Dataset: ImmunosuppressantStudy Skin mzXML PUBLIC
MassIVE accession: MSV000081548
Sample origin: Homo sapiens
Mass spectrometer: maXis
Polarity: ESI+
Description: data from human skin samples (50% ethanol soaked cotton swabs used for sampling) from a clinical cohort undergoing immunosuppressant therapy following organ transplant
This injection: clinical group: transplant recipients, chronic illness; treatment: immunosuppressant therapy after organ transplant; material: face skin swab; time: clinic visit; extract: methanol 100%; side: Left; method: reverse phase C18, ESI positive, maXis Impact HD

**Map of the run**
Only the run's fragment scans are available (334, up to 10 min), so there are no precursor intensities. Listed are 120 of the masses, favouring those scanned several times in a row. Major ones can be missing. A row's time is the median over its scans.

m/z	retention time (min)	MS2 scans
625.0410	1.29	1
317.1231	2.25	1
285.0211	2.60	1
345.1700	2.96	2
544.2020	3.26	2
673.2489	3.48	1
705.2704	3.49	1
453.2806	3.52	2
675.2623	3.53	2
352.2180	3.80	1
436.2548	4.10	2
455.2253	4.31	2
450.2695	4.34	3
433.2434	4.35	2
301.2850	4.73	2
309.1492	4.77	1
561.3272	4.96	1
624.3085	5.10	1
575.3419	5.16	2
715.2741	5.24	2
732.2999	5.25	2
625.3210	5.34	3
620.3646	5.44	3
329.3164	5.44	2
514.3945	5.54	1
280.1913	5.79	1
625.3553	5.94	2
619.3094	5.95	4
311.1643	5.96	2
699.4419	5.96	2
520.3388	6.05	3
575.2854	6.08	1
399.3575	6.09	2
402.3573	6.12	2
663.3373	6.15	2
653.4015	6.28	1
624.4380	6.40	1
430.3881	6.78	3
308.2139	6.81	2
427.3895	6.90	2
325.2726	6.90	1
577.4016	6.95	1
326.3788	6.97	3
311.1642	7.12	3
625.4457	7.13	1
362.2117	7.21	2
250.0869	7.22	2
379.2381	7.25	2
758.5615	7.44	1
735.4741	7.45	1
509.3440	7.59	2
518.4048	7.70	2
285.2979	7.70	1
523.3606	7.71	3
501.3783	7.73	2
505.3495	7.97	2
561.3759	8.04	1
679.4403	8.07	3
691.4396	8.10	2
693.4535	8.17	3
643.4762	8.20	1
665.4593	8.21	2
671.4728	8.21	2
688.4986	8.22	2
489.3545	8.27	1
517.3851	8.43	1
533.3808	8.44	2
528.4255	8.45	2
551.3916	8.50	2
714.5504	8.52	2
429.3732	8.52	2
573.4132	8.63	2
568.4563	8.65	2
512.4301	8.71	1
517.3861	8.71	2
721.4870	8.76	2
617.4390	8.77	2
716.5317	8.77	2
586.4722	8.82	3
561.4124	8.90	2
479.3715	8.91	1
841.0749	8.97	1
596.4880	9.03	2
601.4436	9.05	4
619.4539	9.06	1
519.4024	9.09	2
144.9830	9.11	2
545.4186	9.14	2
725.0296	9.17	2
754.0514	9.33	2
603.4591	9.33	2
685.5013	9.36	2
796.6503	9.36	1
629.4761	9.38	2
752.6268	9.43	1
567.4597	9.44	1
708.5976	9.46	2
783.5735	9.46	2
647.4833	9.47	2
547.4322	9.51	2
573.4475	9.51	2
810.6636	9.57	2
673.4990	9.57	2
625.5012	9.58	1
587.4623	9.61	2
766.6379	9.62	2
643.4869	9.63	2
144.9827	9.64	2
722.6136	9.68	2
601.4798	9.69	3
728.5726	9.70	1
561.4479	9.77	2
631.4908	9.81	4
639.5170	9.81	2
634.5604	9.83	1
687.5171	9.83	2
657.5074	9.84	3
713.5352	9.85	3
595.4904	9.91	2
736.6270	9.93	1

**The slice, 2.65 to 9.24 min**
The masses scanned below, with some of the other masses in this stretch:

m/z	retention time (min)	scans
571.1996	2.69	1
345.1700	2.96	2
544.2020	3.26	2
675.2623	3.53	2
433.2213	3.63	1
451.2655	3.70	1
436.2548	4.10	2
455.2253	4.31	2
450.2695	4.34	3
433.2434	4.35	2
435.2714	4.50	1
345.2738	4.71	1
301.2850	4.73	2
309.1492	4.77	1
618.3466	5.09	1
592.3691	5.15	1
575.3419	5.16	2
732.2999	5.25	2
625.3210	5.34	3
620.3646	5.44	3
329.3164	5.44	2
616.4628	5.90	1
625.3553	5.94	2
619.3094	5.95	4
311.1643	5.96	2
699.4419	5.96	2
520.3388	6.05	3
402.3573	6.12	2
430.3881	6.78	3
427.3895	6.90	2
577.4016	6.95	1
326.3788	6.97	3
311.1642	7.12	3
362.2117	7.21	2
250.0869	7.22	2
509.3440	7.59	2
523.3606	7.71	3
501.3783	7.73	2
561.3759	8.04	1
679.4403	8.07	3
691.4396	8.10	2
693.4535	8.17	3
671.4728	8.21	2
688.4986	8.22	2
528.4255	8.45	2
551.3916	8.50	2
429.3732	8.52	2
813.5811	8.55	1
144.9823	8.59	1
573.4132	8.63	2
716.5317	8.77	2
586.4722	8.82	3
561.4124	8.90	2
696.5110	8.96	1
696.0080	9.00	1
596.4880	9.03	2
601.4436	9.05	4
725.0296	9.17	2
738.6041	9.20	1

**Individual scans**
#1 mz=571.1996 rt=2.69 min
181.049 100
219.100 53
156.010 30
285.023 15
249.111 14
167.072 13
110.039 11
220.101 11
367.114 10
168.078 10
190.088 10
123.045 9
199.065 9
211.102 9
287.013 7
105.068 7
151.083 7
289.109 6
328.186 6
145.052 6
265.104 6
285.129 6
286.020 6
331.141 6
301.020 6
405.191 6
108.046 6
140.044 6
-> Ion C26H35O14+, likely [M+H]+ of C26H34O14; structure open. Confidence 0.87. Class: Tannins. This scan alone may not settle the call.
Peaks:
  123.045 C7H7O2+
  181.049 C9H9O4+
  249.111 C14H17O4+
  285.023 C11H9O9+
  285.129 C21H17O+
  301.020 C11H9O10+
  331.141 C15H23O8+
  405.191 C22H29O7+

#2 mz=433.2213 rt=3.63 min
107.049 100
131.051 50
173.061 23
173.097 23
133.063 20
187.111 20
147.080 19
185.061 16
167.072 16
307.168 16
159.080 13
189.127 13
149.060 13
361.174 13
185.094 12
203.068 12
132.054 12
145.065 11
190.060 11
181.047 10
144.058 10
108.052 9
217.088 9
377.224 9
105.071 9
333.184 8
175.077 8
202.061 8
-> Ion C24H33O7+, likely [M+H]+ of C24H32O7; structure open. Confidence 0.79.
Candidates for C24H32O7 [M+H]+, with the chance of each:
  Oc1ccc(CCCCC(CCc2ccc(O)cc2)OC2OCC(O)C(O)C2O)cc1, p=0.24
  other, p=0.76
Peaks:
  107.049 C7H7O+
  145.065 C10H9O+
  147.080 C10H11O+
  149.060 C9H9O2+
  159.080 C11H11O+
  173.061 C11H9O2+
  173.097 C12H13O+
  187.111 C13H15O+
  189.127 C13H17O+
  307.168 C21H23O2+
  333.184 C23H25O2+

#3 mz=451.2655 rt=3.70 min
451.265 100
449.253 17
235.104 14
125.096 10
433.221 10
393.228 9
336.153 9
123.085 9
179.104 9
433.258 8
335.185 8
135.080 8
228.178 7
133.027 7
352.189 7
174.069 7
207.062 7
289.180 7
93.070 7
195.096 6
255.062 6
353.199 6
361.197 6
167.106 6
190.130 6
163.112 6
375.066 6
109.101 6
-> Fragments with one fitting formula: 125.096 C8H13O+, 109.101 C8H13+, 93.070 C7H9+. No formula scored well. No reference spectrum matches.

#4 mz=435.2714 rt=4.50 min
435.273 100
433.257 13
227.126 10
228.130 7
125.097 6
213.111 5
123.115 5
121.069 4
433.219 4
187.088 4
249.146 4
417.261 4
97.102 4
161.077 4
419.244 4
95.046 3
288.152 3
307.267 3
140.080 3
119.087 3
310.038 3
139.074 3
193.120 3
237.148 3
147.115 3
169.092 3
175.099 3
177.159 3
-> Mass differences fit H2O to 417.261. Fragments with one fitting formula: 97.102 C7H13+. No formula scored well. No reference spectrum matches.

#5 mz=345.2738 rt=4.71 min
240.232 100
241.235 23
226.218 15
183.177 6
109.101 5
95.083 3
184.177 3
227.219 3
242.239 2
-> Tentatively CCCCCCCCCCCC(=O)NCCN(CCO)CC(=O)O or a related isomer (C18H36N2O4, [M+H]+). This scan alone may not settle the call. Confidence 0.53.
Peaks:
  109.101 C8H13+
  226.218 C14H28NO+
  240.232 C15H30NO+

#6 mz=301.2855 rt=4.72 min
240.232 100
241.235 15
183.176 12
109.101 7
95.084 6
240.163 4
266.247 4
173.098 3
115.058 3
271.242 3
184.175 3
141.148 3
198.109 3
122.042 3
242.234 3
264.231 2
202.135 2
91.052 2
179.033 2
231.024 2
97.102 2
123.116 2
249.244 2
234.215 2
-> Ion C17H37N2O2+, likely [M+H]+ of C17H36N2O2; structure open. This scan alone may not settle the call. Confidence 0.83.
Candidates, with the chance of each:
  lauramidopropyl dimethylamine oxide, CCCCCCCCCCCC(=O)NCCC[N+](C)(C)[O-] as [M+H]+, p=0.35
  N-[3-(2-hydroxyethylamino)propyl]dodecanamide, CCCCCCCCCCCC(=O)NCCCNCCO as [M+H]+, p=0.05
  3-(dodecanoylamino)propyl-hydroxy-dimethylazanium, CCCCCCCCCCCC(=O)NCCC[N+](C)(C)O as [M]+, p=0.05
  N-[3-(2-aminoethoxy)propyl]dodecanamide, CCCCCCCCCCCC(=O)NCCCOCCN as [M+H]+, p=0.03
  other, p=0.52
Peaks:
  109.101 C8H13+
  240.232 C15H30NO+ (C2H7NO lost)

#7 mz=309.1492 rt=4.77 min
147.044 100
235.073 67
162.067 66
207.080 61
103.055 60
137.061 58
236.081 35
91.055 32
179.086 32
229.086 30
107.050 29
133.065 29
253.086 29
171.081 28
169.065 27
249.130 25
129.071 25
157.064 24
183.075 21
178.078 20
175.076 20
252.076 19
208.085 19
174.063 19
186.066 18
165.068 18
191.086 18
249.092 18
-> Tentative composition C20H21O3+. Confidence 0.81.
Peaks:
  91.055 C7H7+
  103.055 C8H7+
  107.050 C7H7O+
  129.071 C10H9+
  133.065 C9H9O+
  137.061 C8H9O2+
  147.044 C9H7O2+
  162.067 C10H10O2+•
  169.065 C12H9O+
  171.081 C12H11O+
  175.076 C11H11O2+
  178.078 C14H10+•
  179.086 C14H11+
  191.086 C15H11+
  207.080 C15H11O+
  229.086 C14H13O3+ (C6H8 lost)
  249.092 C17H13O2+ (C3H8O lost)
  253.086 C16H13O3+ (C4H8 lost)

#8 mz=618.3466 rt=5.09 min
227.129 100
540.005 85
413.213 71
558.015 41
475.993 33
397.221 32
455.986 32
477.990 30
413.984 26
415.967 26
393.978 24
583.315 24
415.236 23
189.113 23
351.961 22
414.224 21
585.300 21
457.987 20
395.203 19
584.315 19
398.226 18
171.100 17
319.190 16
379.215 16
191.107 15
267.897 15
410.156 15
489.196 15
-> Ion formula C30H52NO12+; adduct and structure open. This scan alone may not settle the call.

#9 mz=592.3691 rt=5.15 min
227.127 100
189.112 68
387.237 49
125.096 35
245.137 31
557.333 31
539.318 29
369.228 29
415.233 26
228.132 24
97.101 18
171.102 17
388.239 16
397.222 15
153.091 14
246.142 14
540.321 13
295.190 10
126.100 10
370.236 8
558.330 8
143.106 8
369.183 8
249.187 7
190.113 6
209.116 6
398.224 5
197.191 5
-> Ion C29H54NO11+, likely [M+NH4]+ of C29H50O11; structure open. This scan alone may not settle the call. Confidence 0.88.
Peaks:
  97.101 C7H13+
  125.096 C8H13O+
  143.106 C8H15O2+
  153.091 C9H13O2+
  171.102 C9H15O3+
  189.112 C9H17O4+
  197.191 C13H25O+
  209.116 C12H17O3+
  227.127 C12H19O4+
  295.190 C17H27O4+
  369.228 C20H33O6+
  387.237 C20H35O7+
  415.233 C21H35O8+
  557.333 C29H49O10+ (H2O + NH3 lost)
  558.330 C28H48NO10+

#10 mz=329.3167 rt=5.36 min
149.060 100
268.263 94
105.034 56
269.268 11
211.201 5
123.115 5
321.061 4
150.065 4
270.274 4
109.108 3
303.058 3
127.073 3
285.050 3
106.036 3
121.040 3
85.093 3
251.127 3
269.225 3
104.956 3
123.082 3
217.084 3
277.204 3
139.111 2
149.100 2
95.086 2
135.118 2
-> Tentative composition C19H41N2O2+. This scan alone may not settle the call.

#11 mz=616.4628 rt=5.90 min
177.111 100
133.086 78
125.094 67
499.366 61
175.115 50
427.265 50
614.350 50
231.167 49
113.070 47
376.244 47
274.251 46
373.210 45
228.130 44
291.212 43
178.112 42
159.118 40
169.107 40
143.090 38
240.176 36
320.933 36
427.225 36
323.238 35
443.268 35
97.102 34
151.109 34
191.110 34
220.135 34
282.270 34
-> Ion formula C30H66NO11+; adduct and structure open. This scan alone may not settle the call. Much of the strong signal is not assigned to this ion.

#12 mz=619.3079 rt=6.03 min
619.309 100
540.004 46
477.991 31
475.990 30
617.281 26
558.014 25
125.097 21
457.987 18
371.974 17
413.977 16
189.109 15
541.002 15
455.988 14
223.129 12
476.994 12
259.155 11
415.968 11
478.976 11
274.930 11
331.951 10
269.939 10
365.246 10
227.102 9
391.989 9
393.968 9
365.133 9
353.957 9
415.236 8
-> Fragments with one fitting formula: 125.097 C8H13O+. No formula scored well. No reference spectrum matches.

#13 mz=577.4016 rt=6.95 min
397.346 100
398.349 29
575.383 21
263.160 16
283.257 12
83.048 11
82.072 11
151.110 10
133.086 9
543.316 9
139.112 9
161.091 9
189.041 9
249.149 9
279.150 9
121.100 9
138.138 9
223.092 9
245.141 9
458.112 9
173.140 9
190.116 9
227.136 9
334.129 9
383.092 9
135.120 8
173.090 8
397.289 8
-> Fragments with one fitting formula: 161.091 C6H13N2O3+, 139.112 C9H15O+. No formula scored well. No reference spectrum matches.

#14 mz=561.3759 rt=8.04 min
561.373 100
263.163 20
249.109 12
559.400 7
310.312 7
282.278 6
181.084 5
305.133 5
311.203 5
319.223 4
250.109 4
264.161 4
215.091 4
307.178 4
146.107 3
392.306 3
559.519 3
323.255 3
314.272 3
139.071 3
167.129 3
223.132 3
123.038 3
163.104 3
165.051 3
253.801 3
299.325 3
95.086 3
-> Tentative composition C31H54NaO7+. This scan alone may not settle the call. Confidence 0.73.
Peaks:
  95.086 C7H11+
  181.084 C8H14NaO3+
  215.091 C10H15O5+
  249.109 C12H18NaO4+
  319.223 C18H32NaO3+
  323.255 C18H36NaO3+
  561.373 precursor

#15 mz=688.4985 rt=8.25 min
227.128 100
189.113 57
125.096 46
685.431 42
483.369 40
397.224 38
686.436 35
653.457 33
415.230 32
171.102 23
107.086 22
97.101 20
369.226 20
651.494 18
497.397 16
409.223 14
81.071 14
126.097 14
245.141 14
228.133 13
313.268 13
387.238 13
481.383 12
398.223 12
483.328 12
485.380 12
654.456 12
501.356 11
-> Tentative composition C37H70NO10+.
Peaks:
  81.071 C6H9+
  97.101 C7H13+
  107.086 C8H11+
  125.096 C8H13O+
  171.102 C9H15O3+
  189.113 C9H17O4+
  227.128 C12H19O4+
  245.141 C15H19NO2+•
  369.226 C20H33O6+
  387.238 C20H35O7+
  483.369 C28H51O6+
  654.456 C36H64NO9+

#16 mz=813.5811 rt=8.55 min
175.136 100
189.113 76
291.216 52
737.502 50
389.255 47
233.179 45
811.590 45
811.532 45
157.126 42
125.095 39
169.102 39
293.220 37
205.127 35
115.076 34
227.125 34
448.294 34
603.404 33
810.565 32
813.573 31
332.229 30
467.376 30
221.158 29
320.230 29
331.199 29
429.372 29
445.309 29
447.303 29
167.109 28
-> Fragments with one fitting formula: 169.102 C13H13+, 115.076 C6H11O2+. No formula scored well. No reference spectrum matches.

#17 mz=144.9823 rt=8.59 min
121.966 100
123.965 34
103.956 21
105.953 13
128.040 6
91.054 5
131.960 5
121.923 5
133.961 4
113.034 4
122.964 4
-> Reads as inorganic or metal-containing ion. Confidence 0.80.

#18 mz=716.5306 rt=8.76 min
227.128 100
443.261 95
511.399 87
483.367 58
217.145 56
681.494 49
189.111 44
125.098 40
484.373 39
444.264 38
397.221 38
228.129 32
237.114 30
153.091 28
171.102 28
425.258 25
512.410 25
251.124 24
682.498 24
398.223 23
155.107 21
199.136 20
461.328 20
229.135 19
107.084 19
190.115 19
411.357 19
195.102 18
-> Mass differences fit H2O + NH3 to 681.494. Fragments with one fitting formula: 171.102 C9H15O3+, 155.107 C9H15O2+. No formula scored well. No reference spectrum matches.

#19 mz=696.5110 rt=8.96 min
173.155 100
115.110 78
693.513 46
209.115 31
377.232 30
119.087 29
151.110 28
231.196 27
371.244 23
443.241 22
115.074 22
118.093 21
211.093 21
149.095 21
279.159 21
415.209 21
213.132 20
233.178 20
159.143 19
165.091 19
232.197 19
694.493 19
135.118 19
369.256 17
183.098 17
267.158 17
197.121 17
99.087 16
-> Fragments with one fitting formula: 173.155 C10H21O2+, 135.118 C10H15+. No formula scored well. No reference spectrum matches.

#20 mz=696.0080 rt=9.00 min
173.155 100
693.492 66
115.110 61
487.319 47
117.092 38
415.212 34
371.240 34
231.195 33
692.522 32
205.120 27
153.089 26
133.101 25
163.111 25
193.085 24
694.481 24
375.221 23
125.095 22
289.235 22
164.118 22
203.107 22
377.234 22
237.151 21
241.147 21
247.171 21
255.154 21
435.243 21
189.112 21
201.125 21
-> Fragments with one fitting formula: 173.155 C10H21O2+, 164.118 C9H14N3+, 133.101 C10H13+, 117.092 C6H13O2+. No formula scored well. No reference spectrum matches.

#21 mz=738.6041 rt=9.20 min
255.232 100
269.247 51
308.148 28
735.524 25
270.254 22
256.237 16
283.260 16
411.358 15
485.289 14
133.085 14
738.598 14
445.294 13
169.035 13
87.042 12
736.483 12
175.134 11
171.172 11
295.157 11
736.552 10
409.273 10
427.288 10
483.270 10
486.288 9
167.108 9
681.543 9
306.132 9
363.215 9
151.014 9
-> Tentative composition C47H80NO5+. Confidence 0.69.
Peaks:
  255.232 C16H31O2+
  269.247 C17H33O2+
  295.157 C19H21NO2+•
  306.132 C16H20NO5+
  308.148 C16H22NO5+
  363.215 C21H31O5+
  409.273 C27H37O3+
  445.294 C27H41O5+
  681.543 C44H73O5+ (C3H7N lost)
  738.598 precursor

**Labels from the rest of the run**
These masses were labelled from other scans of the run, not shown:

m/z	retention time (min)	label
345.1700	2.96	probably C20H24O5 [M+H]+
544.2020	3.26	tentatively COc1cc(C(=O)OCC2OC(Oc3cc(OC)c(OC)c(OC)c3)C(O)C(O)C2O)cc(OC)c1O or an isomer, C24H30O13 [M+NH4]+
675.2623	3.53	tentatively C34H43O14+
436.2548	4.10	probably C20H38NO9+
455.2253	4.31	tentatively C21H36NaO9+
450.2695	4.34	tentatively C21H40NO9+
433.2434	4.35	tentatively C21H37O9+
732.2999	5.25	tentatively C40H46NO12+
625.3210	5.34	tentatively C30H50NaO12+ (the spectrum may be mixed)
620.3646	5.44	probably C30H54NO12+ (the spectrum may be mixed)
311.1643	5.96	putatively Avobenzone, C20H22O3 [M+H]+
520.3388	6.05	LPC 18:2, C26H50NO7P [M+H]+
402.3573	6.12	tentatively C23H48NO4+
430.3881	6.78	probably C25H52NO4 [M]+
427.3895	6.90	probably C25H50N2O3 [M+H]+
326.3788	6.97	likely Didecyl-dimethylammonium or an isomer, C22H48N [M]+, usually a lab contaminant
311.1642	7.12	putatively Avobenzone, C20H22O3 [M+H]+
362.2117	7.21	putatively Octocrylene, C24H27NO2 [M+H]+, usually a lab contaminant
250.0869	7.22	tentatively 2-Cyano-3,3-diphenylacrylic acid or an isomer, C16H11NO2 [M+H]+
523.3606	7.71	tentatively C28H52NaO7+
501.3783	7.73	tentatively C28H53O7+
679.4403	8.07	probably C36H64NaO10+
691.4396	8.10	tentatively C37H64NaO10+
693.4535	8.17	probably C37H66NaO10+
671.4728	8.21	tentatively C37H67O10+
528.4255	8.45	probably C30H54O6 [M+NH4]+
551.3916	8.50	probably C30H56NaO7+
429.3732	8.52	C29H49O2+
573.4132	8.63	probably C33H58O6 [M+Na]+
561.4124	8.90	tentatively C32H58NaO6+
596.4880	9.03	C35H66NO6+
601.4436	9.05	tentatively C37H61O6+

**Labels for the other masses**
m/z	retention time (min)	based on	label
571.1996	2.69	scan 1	probably C26H34O14 [M+H]+
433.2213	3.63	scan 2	probably C24H32O7 [M+H]+
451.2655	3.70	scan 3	no label
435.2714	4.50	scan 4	no label
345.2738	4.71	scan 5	tentatively CCCCCCCCCCCC(=O)NCCN(CCO)CC(=O)O or an isomer, C18H36N2O4 [M+H]+, usually a lab contaminant
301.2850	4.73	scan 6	probably C17H36N2O2 [M+H]+
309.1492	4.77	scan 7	tentatively C20H21O3+
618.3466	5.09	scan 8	probably C30H52NO12+
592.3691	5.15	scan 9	probably C29H50O11 [M+NH4]+
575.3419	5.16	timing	probably [M+H]+ of the molecule that gives 592.3691 (C29H50O11)
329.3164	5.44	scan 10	tentatively C19H41N2O2+
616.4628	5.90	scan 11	probably C30H66NO11+ (the spectrum may be mixed)
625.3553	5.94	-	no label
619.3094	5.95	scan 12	no label
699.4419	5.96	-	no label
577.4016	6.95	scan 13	no label
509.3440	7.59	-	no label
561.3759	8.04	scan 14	tentatively C31H54NaO7+
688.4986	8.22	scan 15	tentatively C37H70NO10+
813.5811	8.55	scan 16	no label
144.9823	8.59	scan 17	probably an inorganic or metal-containing ion
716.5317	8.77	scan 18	no label
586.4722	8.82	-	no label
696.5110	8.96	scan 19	no label
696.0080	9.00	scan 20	no label
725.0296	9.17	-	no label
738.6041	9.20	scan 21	tentatively C47H80NO5+

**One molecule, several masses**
- At 5.15 min, 2 masses probably come from one molecule, C29H50O11: 592.3691 [M+NH4]+ and 575.3419 [M+H]+.